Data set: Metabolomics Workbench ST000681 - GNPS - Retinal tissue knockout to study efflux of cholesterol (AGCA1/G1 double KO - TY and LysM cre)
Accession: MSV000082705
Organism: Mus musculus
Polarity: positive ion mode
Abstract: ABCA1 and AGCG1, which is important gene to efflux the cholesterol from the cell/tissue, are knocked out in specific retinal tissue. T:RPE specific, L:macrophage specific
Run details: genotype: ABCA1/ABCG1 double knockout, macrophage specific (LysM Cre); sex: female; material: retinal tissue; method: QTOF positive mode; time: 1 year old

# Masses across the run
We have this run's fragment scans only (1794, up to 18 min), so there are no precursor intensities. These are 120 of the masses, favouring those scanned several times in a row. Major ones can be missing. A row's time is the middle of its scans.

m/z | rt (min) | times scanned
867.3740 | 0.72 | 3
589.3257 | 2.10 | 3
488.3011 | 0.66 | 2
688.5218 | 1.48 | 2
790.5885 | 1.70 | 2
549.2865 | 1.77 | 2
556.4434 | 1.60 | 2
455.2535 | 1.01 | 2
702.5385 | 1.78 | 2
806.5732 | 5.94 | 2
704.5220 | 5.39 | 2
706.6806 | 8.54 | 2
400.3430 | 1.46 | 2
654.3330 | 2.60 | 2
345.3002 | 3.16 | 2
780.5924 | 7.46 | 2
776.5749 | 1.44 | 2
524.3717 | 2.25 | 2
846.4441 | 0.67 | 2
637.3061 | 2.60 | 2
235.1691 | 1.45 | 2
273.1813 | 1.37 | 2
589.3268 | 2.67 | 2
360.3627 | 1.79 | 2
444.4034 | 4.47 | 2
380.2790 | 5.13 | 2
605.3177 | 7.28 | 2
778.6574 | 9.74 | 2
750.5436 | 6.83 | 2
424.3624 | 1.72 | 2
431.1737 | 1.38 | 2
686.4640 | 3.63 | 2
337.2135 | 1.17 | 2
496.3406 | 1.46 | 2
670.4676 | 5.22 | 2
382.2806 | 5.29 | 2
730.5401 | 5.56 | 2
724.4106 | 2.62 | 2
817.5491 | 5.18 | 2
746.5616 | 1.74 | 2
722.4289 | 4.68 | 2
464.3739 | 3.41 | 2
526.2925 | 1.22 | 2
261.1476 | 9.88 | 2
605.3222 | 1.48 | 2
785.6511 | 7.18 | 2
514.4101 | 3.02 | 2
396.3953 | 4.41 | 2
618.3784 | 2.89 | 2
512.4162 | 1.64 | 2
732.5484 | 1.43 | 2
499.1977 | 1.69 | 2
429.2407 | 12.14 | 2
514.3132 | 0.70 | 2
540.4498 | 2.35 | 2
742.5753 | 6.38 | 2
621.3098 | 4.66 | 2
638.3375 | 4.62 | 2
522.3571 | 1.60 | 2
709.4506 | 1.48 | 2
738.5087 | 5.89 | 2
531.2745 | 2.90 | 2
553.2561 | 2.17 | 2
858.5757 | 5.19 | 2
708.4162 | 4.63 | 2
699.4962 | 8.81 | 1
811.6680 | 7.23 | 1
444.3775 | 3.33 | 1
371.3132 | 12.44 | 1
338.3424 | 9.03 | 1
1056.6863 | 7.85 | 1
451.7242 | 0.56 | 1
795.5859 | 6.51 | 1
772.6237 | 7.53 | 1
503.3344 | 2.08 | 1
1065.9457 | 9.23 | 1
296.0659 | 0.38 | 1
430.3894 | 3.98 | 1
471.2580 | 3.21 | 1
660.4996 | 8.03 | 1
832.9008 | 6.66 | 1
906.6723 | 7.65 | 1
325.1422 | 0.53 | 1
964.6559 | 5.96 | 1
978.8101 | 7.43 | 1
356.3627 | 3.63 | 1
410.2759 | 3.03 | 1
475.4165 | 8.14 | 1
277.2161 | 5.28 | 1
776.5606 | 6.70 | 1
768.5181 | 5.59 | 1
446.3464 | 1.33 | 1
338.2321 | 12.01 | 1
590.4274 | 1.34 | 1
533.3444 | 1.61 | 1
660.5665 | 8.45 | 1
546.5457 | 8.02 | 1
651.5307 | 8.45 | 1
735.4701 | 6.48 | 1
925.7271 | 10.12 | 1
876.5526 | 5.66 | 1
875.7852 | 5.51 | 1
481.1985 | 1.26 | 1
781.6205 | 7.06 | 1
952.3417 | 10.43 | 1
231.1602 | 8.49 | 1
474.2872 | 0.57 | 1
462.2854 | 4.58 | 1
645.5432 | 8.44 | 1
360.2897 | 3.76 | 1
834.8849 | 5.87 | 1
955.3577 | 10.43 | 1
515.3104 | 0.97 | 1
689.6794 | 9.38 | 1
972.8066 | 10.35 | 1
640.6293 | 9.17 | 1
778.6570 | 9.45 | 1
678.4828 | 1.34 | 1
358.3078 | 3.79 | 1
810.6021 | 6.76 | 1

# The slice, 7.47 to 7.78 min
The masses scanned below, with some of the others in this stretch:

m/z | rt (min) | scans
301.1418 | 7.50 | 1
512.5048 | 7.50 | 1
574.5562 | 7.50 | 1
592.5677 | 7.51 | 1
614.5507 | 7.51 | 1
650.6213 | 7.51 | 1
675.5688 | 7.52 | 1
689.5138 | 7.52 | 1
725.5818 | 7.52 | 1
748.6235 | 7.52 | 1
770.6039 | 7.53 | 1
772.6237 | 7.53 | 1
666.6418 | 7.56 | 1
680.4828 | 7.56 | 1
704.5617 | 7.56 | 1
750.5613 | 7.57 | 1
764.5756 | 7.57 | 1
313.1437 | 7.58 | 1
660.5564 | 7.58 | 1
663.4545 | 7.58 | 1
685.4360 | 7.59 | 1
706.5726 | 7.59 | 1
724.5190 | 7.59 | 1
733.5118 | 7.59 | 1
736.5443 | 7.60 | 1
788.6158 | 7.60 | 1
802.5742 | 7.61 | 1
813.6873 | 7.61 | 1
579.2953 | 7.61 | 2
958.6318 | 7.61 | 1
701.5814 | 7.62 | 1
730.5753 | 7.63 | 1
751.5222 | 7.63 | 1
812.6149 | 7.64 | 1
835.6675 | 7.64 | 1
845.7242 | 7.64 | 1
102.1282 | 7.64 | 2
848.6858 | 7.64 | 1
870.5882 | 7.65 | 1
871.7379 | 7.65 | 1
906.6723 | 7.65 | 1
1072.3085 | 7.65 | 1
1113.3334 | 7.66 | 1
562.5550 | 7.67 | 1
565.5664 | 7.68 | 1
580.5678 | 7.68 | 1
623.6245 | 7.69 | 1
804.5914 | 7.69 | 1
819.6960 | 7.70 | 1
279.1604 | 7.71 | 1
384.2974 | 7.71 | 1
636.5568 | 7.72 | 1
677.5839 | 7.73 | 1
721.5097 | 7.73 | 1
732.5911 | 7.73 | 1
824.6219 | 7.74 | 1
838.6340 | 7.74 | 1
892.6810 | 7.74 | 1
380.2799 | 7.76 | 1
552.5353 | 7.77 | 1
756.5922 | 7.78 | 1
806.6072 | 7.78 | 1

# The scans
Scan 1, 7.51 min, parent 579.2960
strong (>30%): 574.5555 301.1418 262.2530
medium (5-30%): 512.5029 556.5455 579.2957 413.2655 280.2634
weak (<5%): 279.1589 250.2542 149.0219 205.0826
Composition C32H44NaO8+; not identified further. A better scan would help confirm this. Some main peaks are unassigned, so the spectrum may be mixed.

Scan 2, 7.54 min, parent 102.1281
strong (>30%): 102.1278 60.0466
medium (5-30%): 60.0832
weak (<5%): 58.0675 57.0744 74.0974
Best ion formula, uncertain: C6H16N+.

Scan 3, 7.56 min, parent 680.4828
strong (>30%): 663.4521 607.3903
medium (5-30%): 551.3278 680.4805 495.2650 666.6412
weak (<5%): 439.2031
Likely Tris(2,4-di-tert-butylphenyl)phosphate, CC(C)(C)c1ccc(OP(=O)(Oc2ccc(C(C)(C)C)cc2C(C)(C)C)Oc2ccc(C(C)(C)C)cc2C(C)(C)C)c(C(C)(C)C)c1 (C42H63O4P, [M+NH4]+). Class: Organic phosphoric acids and derivatives.
Possible structures for C42H63O4P [M+NH4]+ (probability):
- Tris(2,4-di-tert-butylphenyl)phosphate, CC(C)(C)c1ccc(OP(=O)(Oc2ccc(C(C)(C)C)cc2C(C)(C)C)Oc2ccc(C(C)(C)C)cc2C(C)(C)C)c(C(C)(C)C)c1: 0.73
- tris(3,5-ditert-butylphenyl) phosphate, CC(C)(C)c1cc(OP(=O)(Oc2cc(C(C)(C)C)cc(C(C)(C)C)c2)Oc2cc(C(C)(C)C)cc(C(C)(C)C)c2)cc(C(C)(C)C)c1: 0.04
- none of these: 0.23
Peak formulas, by exact mass:
- 439.2031 C26H32O4P+
- 495.2650 C30H40O4P+
- 551.3278 C34H48O4P+
- 607.3903 C38H56O4P+ loss of C4H11N
- 663.4521 C42H64O4P+ loss of NH3
- 680.4805 C42H67NO4P+ (precursor)

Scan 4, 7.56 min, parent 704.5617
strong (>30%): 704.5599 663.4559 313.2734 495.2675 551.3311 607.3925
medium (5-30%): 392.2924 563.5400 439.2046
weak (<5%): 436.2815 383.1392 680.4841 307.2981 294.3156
Composition C39H79NO7P+; not identified further.

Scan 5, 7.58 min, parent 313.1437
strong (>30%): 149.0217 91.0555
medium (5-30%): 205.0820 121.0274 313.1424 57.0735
Composition C19H21O4+; not identified further. A better scan would help confirm this. Some main peaks are unassigned, so the spectrum may be mixed.

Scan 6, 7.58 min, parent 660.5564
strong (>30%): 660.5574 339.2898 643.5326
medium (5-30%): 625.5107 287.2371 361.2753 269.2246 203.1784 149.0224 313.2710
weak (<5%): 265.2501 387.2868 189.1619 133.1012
Composition C41H74NO5+; not identified further. Class: Glycerolipids.
Peak formulas, by exact mass:
- 149.0224 C8H5O3+
- 203.1784 C15H23+
- 287.2371 C20H31O+
- 339.2898 C21H39O3+
- 361.2753 C26H35N+•
- 660.5574 C41H74NO5+ (precursor)

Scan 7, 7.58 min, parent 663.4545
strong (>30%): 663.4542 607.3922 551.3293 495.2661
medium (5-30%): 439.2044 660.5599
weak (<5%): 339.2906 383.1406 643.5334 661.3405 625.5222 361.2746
Elutes with scan 3, and the two masses fit one molecule, C42H63O4P, as [M+NH4]+ there and [M+H]+ here. [M+H]+ of C42H63O4P. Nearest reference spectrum Tris(2,4-di-tert-butylphenyl)phosphate, c1(OP(=O)(Oc2ccc(C(C)(C)C)cc2C(C)(C)C)Oc2ccc(C(C)(C)C)cc2C(C)(C)C)ccc(C(C)(C)C)cc1C(C)(C)C; the fit is partial, so an isomer is as likely. Compound class: Organic acids and derivatives > Organic phosphoric acids and derivatives.
Peak formulas, by exact mass:
- 383.1406 C22H24O4P+
- 439.2044 C26H32O4P+
- 495.2661 C30H40O4P+
- 551.3293 C34H48O4P+
- 607.3922 C38H56O4P+ loss of C4H8
- 663.4542 C42H64O4P+ (precursor)

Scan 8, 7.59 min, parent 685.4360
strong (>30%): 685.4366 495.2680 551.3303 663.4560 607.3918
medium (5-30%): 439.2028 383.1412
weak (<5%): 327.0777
Appears at about the same time as scan 3, and the two masses fit one molecule, C42H63O4P, as [M+NH4]+ there and [M+Na]+ here. Tentatively Tris(2,4-di-tert-butylphenyl)phosphate, CC(C)(C)c1ccc(OP(=O)(Oc2ccc(C(C)(C)C)cc2C(C)(C)C)Oc2ccc(C(C)(C)C)cc2C(C)(C)C)c(C(C)(C)C)c1 (C42H63O4P, [M+Na]+). Class: Organic phosphoric acids and derivatives.
Possible structures for C42H63O4P [M+Na]+ (probability):
- Tris(2,4-di-tert-butylphenyl)phosphate, CC(C)(C)c1ccc(OP(=O)(Oc2ccc(C(C)(C)C)cc2C(C)(C)C)Oc2ccc(C(C)(C)C)cc2C(C)(C)C)c(C(C)(C)C)c1: 0.63
- tris(3,5-ditert-butylphenyl) phosphate, CC(C)(C)c1cc(OP(=O)(Oc2cc(C(C)(C)C)cc(C(C)(C)C)c2)Oc2cc(C(C)(C)C)cc(C(C)(C)C)c2)cc(C(C)(C)C)c1: 0.05
- none of these: 0.32
Peak formulas, by exact mass:
- 383.1412 C22H24O4P+
- 439.2028 C26H32O4P+
- 551.3303 C34H48O4P+
- 607.3918 C38H56O4P+ loss of C4H7Na
- 685.4366 C42H63NaO4P+ (precursor)

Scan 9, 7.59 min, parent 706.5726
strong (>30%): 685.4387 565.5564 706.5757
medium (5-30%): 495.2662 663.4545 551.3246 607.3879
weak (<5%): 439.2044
Best ion formula, uncertain: C39H81NO7P+. Some main peaks are unassigned, so the spectrum may be mixed.

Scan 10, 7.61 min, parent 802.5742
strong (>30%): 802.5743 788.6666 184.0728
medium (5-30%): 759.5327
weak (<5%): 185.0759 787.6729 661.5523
Composition C45H82NNaO7P+; not identified further. This ion alone may not settle the call.

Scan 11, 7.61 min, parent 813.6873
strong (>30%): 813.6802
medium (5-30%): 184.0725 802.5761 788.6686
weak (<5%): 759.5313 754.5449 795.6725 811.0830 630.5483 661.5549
Fragments are those of a sphingomyelin. Mass fits SM 42:2;O2, C47H93N2O6P, as [M+H]+.
Peak formulas, by exact mass:
- 184.0725 C5H15NO4P+
- 795.6725 C47H92N2O5P+ loss of H2O
- 813.6802 C47H94N2O6P+ (precursor)

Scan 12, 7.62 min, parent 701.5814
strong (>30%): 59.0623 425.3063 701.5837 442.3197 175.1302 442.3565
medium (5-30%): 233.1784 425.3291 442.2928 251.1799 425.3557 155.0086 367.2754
Best ion formula, uncertain: C43H77N2O5+. This ion alone may not settle the call.

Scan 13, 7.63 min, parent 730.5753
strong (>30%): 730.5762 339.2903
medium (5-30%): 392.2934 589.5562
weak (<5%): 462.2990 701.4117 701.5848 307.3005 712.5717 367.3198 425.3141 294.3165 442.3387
Composition C41H81NO7P+; not identified further. Class: Glycerophospholipids.
Peak formulas, by exact mass:
- 307.3005 C21H39O+
- 339.2903 C21H39O3+
- 462.2990 C23H45NO6P+
- 589.5562 C39H73O3+
- 730.5762 C41H81NO7P+ (precursor)

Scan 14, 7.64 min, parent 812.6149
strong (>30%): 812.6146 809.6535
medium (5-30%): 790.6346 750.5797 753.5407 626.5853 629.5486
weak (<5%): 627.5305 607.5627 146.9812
Composition C44H88NNaO8P+; not identified further.

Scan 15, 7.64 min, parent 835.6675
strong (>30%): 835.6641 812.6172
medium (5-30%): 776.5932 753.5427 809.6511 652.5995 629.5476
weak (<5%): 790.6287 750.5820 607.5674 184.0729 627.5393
Appears at about the same time as scan 11, and together they fit one molecule, C47H93N2O6P, as [M+H]+ there and [M+Na]+ here. The ion is then C47H93N2NaO6P+.

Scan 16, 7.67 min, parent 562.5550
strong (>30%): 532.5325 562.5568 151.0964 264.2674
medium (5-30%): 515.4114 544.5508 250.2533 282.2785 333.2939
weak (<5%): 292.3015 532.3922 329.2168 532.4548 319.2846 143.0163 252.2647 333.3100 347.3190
Best ion formula, uncertain: C37H72NO2+. A better scan would help confirm this. Some main peaks are unassigned, so the spectrum may be mixed.

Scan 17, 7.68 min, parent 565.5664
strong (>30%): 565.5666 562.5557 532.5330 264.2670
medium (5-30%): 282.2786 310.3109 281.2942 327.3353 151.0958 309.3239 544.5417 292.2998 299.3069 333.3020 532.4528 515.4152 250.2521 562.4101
Best ion formula, uncertain: C36H73N2O2+.
Possible structures for C36H72N2O2 [M+H]+ (probability):
- N-[2-(hexadecanoylamino)ethyl]octadecanamide, CCCCCCCCCCCCCCCCCC(=O)NCCNC(=O)CCCCCCCCCCCCCCC: 0.27
- CCCCCCCCCCCCCC=CC(O)C(CN)NC(=O)CCCCCCCCCCCCCCCCC: 0.03
- none of these: 0.70
Peak formulas, by exact mass:
- 250.2521 C17H32N+
- 281.2942 C18H37N2+
- 282.2786 C18H36NO+
- 292.2998 C20H38N+
- 310.3109 C20H40NO+
- 327.3353 C20H43N2O+
- 565.5666 C36H73N2O2+ (precursor)

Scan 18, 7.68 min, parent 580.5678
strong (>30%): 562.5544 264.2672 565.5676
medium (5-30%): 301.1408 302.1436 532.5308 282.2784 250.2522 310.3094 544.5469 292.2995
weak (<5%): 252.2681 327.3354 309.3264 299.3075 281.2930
ceramide; Cer 18:1;O2/19:0; C37H73NO3; [M+H]+.
Peak formulas, by exact mass:
- 250.2522 C17H32N+
- 264.2672 C18H34N+
- 282.2784 C18H36NO+
- 292.2995 C20H38N+
- 310.3094 C20H40NO+
- 544.5469 C37H70NO+ loss of 2 H2O
- 562.5544 C37H72NO2+ loss of H2O

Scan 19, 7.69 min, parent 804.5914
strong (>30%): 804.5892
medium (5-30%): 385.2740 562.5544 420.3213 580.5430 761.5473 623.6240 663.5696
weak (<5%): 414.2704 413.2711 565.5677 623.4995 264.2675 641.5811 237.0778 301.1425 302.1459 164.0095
Likely the lipid PE O-42:7 (C47H82NO7P, [M+H]+).
Peak formulas, by exact mass:
- 264.2675 C18H34N+
- 301.1425 C18H21O4+
- 385.2740 C25H37O3+
- 413.2711 C29H35NO+•
- 420.3213 C22H47NO4P+
- 562.5544 C37H72NO2+
- 565.5677 C41H73+
- 580.5430 C40H70NO+
- 623.4995 C34H72O7P+
- 663.5696 C45H75O3+
- 761.5473 C45H78O7P+ loss of C2H5N
- 804.5892 C47H83NO7P+ (precursor)

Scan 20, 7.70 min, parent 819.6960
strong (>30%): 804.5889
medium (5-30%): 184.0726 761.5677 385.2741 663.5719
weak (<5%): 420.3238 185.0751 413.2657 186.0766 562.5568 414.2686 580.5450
Best ion formula, uncertain: C46H96N2O7P+.

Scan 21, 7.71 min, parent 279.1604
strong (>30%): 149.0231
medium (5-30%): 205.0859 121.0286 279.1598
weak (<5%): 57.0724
Ion C16H23O4+, likely [M+H]+ of C16H22O4; structure open. Class: Benzene and substituted derivatives.
Possible structures for C16H22O4 [M+H]+ (probability):
- Octyl hydrogen phthalate, CCCCCCCCOC(=O)c1ccccc1C(=O)O: 0.44
- Dibutyl phthalate, CCCCOC(=O)c1ccccc1C(=O)OCCCC: 0.16
- Diisobutyl phthalate, CC(C)COC(=O)c1ccccc1C(=O)OCC(C)C: 0.05
- none of these: 0.35
Peak formulas, by exact mass:
- 121.0286 C7H5O2+
- 149.0231 C8H5O3+
- 205.0859 C12H13O3+ loss of C4H10O
- 279.1598 C16H23O4+ (precursor)

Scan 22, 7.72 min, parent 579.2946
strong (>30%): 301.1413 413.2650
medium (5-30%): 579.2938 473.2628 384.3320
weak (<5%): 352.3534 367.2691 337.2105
Best ion formula, uncertain: C32H44NaO8+.
Peak formulas, by exact mass:
- 301.1413 C16H22NaO4+
- 413.2650 C24H38NaO4+
- 579.2938 C32H44NaO8+ (precursor)

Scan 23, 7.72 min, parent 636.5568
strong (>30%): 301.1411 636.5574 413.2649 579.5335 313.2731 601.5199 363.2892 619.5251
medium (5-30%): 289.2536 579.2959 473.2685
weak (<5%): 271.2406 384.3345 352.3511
[M+NH4]+ of DG 16:0_20:3, C39H70O5 (rule-based lipid annotation).
Peak formulas, by exact mass:
- 271.2406 C20H31+
- 289.2536 C20H33O+
- 313.2731 C19H37O3+
- 363.2892 C23H39O3+
- 579.5335 C37H71O4+ loss of C2H3NO
- 601.5199 C39H69O4+ loss of H2O + NH3
- 636.5574 C39H74NO5+ (precursor)

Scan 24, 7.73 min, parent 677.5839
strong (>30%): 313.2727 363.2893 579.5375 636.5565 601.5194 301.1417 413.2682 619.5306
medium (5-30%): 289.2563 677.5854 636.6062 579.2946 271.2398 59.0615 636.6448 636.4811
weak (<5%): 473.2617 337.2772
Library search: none. Candidate ion formulas, none certain: C41H77N2O5+, score 0.35.

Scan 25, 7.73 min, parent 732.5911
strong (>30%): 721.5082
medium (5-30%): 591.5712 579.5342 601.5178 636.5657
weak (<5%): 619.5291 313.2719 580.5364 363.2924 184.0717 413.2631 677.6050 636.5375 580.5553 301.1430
Best ion formula, uncertain: C41H83NO7P+. Some main peaks are unassigned, so the spectrum may be mixed.

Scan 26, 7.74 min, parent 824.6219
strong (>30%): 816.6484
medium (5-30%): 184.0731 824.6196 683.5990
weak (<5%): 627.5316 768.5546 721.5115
Best ion formula, uncertain: C47H87NO8P+. Some main peaks are unassigned, so the spectrum may be mixed.

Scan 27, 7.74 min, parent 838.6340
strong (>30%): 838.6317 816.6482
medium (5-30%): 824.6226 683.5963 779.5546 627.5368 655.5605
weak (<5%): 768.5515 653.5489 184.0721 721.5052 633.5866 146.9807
Best ion formula, uncertain: C46H90NNaO8P+.

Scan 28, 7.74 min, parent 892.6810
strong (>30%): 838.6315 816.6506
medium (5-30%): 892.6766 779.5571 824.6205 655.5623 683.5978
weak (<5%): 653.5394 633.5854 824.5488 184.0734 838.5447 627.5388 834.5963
Tentatively the lipid PC 44:5 (C52H94NO8P, [M+H]+). A better scan would help confirm this.
Peak formulas, by exact mass:
- 655.5623 C43H75O4+
- 683.5978 C45H79O4+
- 779.5571 C45H80O8P+
- 816.6506 C46H91NO8P+ loss of C6H4
- 838.6315 C48H89NO8P+ loss of C4H6
- 892.6766 C52H95NO8P+ (precursor)

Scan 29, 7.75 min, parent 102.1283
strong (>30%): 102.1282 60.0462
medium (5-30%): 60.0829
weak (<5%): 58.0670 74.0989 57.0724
Best ion formula, uncertain: C6H16N+.

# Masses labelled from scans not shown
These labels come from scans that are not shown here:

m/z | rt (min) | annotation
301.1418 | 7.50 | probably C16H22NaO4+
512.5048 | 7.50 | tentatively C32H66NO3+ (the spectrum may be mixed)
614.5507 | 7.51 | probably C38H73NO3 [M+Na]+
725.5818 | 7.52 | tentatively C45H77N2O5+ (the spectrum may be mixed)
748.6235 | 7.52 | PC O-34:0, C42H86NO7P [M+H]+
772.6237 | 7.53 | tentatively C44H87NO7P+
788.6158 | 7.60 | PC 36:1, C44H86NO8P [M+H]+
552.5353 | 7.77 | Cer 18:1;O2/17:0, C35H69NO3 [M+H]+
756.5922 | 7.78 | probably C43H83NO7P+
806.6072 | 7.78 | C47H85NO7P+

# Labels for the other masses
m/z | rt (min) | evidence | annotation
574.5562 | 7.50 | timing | probably [M+H-H2O]+ of the molecule that gives 614.5507 (C38H73NO3)
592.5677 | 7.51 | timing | probably [M+H]+ of the molecule that gives 614.5507 (C38H73NO3)
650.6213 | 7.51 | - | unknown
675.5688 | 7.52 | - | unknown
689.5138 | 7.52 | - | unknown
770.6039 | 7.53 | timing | probably [M+Na]+ of the molecule that gives 748.6235 (PC O-34:0)
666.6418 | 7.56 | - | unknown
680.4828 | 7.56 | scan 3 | likely Tris(2,4-di-tert-butylphenyl)phosphate, C42H63O4P [M+NH4]+, usually a lab contaminant
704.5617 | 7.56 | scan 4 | probably C39H79NO7P+
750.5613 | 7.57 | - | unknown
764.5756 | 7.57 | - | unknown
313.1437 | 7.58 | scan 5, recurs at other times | probably C19H21O4+ (the spectrum may be mixed) (perhaps background, or a peak's tail)
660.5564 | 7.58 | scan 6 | C41H74NO5+
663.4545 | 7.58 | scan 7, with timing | probably [M+H]+ of the molecule that gives 680.4828 (likely Tris(2,4-di-tert-butylphenyl)phosphate), usually a lab contaminant
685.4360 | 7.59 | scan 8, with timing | probably [M+Na]+ of the molecule that gives 680.4828 (likely Tris(2,4-di-tert-butylphenyl)phosphate), usually a lab contaminant
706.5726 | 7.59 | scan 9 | tentatively C39H81NO7P+ (the spectrum may be mixed)
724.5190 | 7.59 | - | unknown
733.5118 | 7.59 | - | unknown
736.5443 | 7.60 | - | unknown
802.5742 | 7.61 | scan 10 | probably C45H82NNaO7P+
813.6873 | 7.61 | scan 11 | SM 42:2;O2, C47H93N2O6P [M+H]+
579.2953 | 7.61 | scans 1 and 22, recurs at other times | probably C32H44NaO8+ (the spectrum may be mixed) (perhaps background, or a peak's tail)
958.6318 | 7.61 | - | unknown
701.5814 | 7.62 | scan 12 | tentatively C43H77N2O5+
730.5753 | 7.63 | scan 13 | C41H81NO7P+
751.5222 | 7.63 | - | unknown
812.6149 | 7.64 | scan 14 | probably C44H88NNaO8P+
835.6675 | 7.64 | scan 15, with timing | probably [M+Na]+ of the molecule that gives 813.6873 (SM 42:2;O2)
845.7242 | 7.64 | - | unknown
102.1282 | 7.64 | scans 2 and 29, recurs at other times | tentatively C6H16N+ (perhaps background, or a peak's tail)
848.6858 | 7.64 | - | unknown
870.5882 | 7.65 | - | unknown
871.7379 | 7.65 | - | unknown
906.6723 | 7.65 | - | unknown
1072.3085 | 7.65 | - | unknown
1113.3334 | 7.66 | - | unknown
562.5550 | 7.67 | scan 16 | tentatively C37H72NO2+ (the spectrum may be mixed)
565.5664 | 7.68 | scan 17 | tentatively C36H73N2O2+
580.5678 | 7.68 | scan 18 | Cer 18:1;O2/19:0, C37H73NO3 [M+H]+
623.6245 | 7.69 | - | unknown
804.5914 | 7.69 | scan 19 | likely PE O-42:7, C47H82NO7P [M+H]+
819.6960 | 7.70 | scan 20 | tentatively C46H96N2O7P+
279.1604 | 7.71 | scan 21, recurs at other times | probably C16H22O4 [M+H]+ (perhaps background, or a peak's tail)
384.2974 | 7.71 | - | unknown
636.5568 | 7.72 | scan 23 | DG 16:0_20:3, C39H70O5 [M+NH4]+
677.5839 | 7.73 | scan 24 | unknown
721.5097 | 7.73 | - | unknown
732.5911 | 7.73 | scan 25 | tentatively C41H83NO7P+ (the spectrum may be mixed)
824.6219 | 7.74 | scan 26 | tentatively C47H87NO8P+ (the spectrum may be mixed)
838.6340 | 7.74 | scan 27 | tentatively C46H90NNaO8P+
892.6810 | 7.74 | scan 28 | tentatively PC 44:5, C52H94NO8P [M+H]+
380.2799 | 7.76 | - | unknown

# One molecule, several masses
- At 7.51 min, 3 masses probably come from one molecule, C38H73NO3: 614.5507 [M+Na]+, 592.5677 [M+H]+ and 574.5562 [M+H-H2O]+.
- At 7.52 min, 2 masses probably come from one molecule, PC O-34:0 (C42H86NO7P): 748.6235 [M+H]+ and 770.6039 [M+Na]+.
- At 7.56 min, 3 masses probably come from one molecule, likely Tris(2,4-di-tert-butylphenyl)phosphate (C42H63O4P), usually a lab contaminant: 680.4828 [M+NH4]+, 663.4545 [M+H]+ and 685.4360 [M+Na]+.
- At 7.61 min, 2 masses probably come from one molecule, SM 42:2;O2 (C47H93N2O6P): 813.6873 [M+H]+ and 835.6675 [M+Na]+.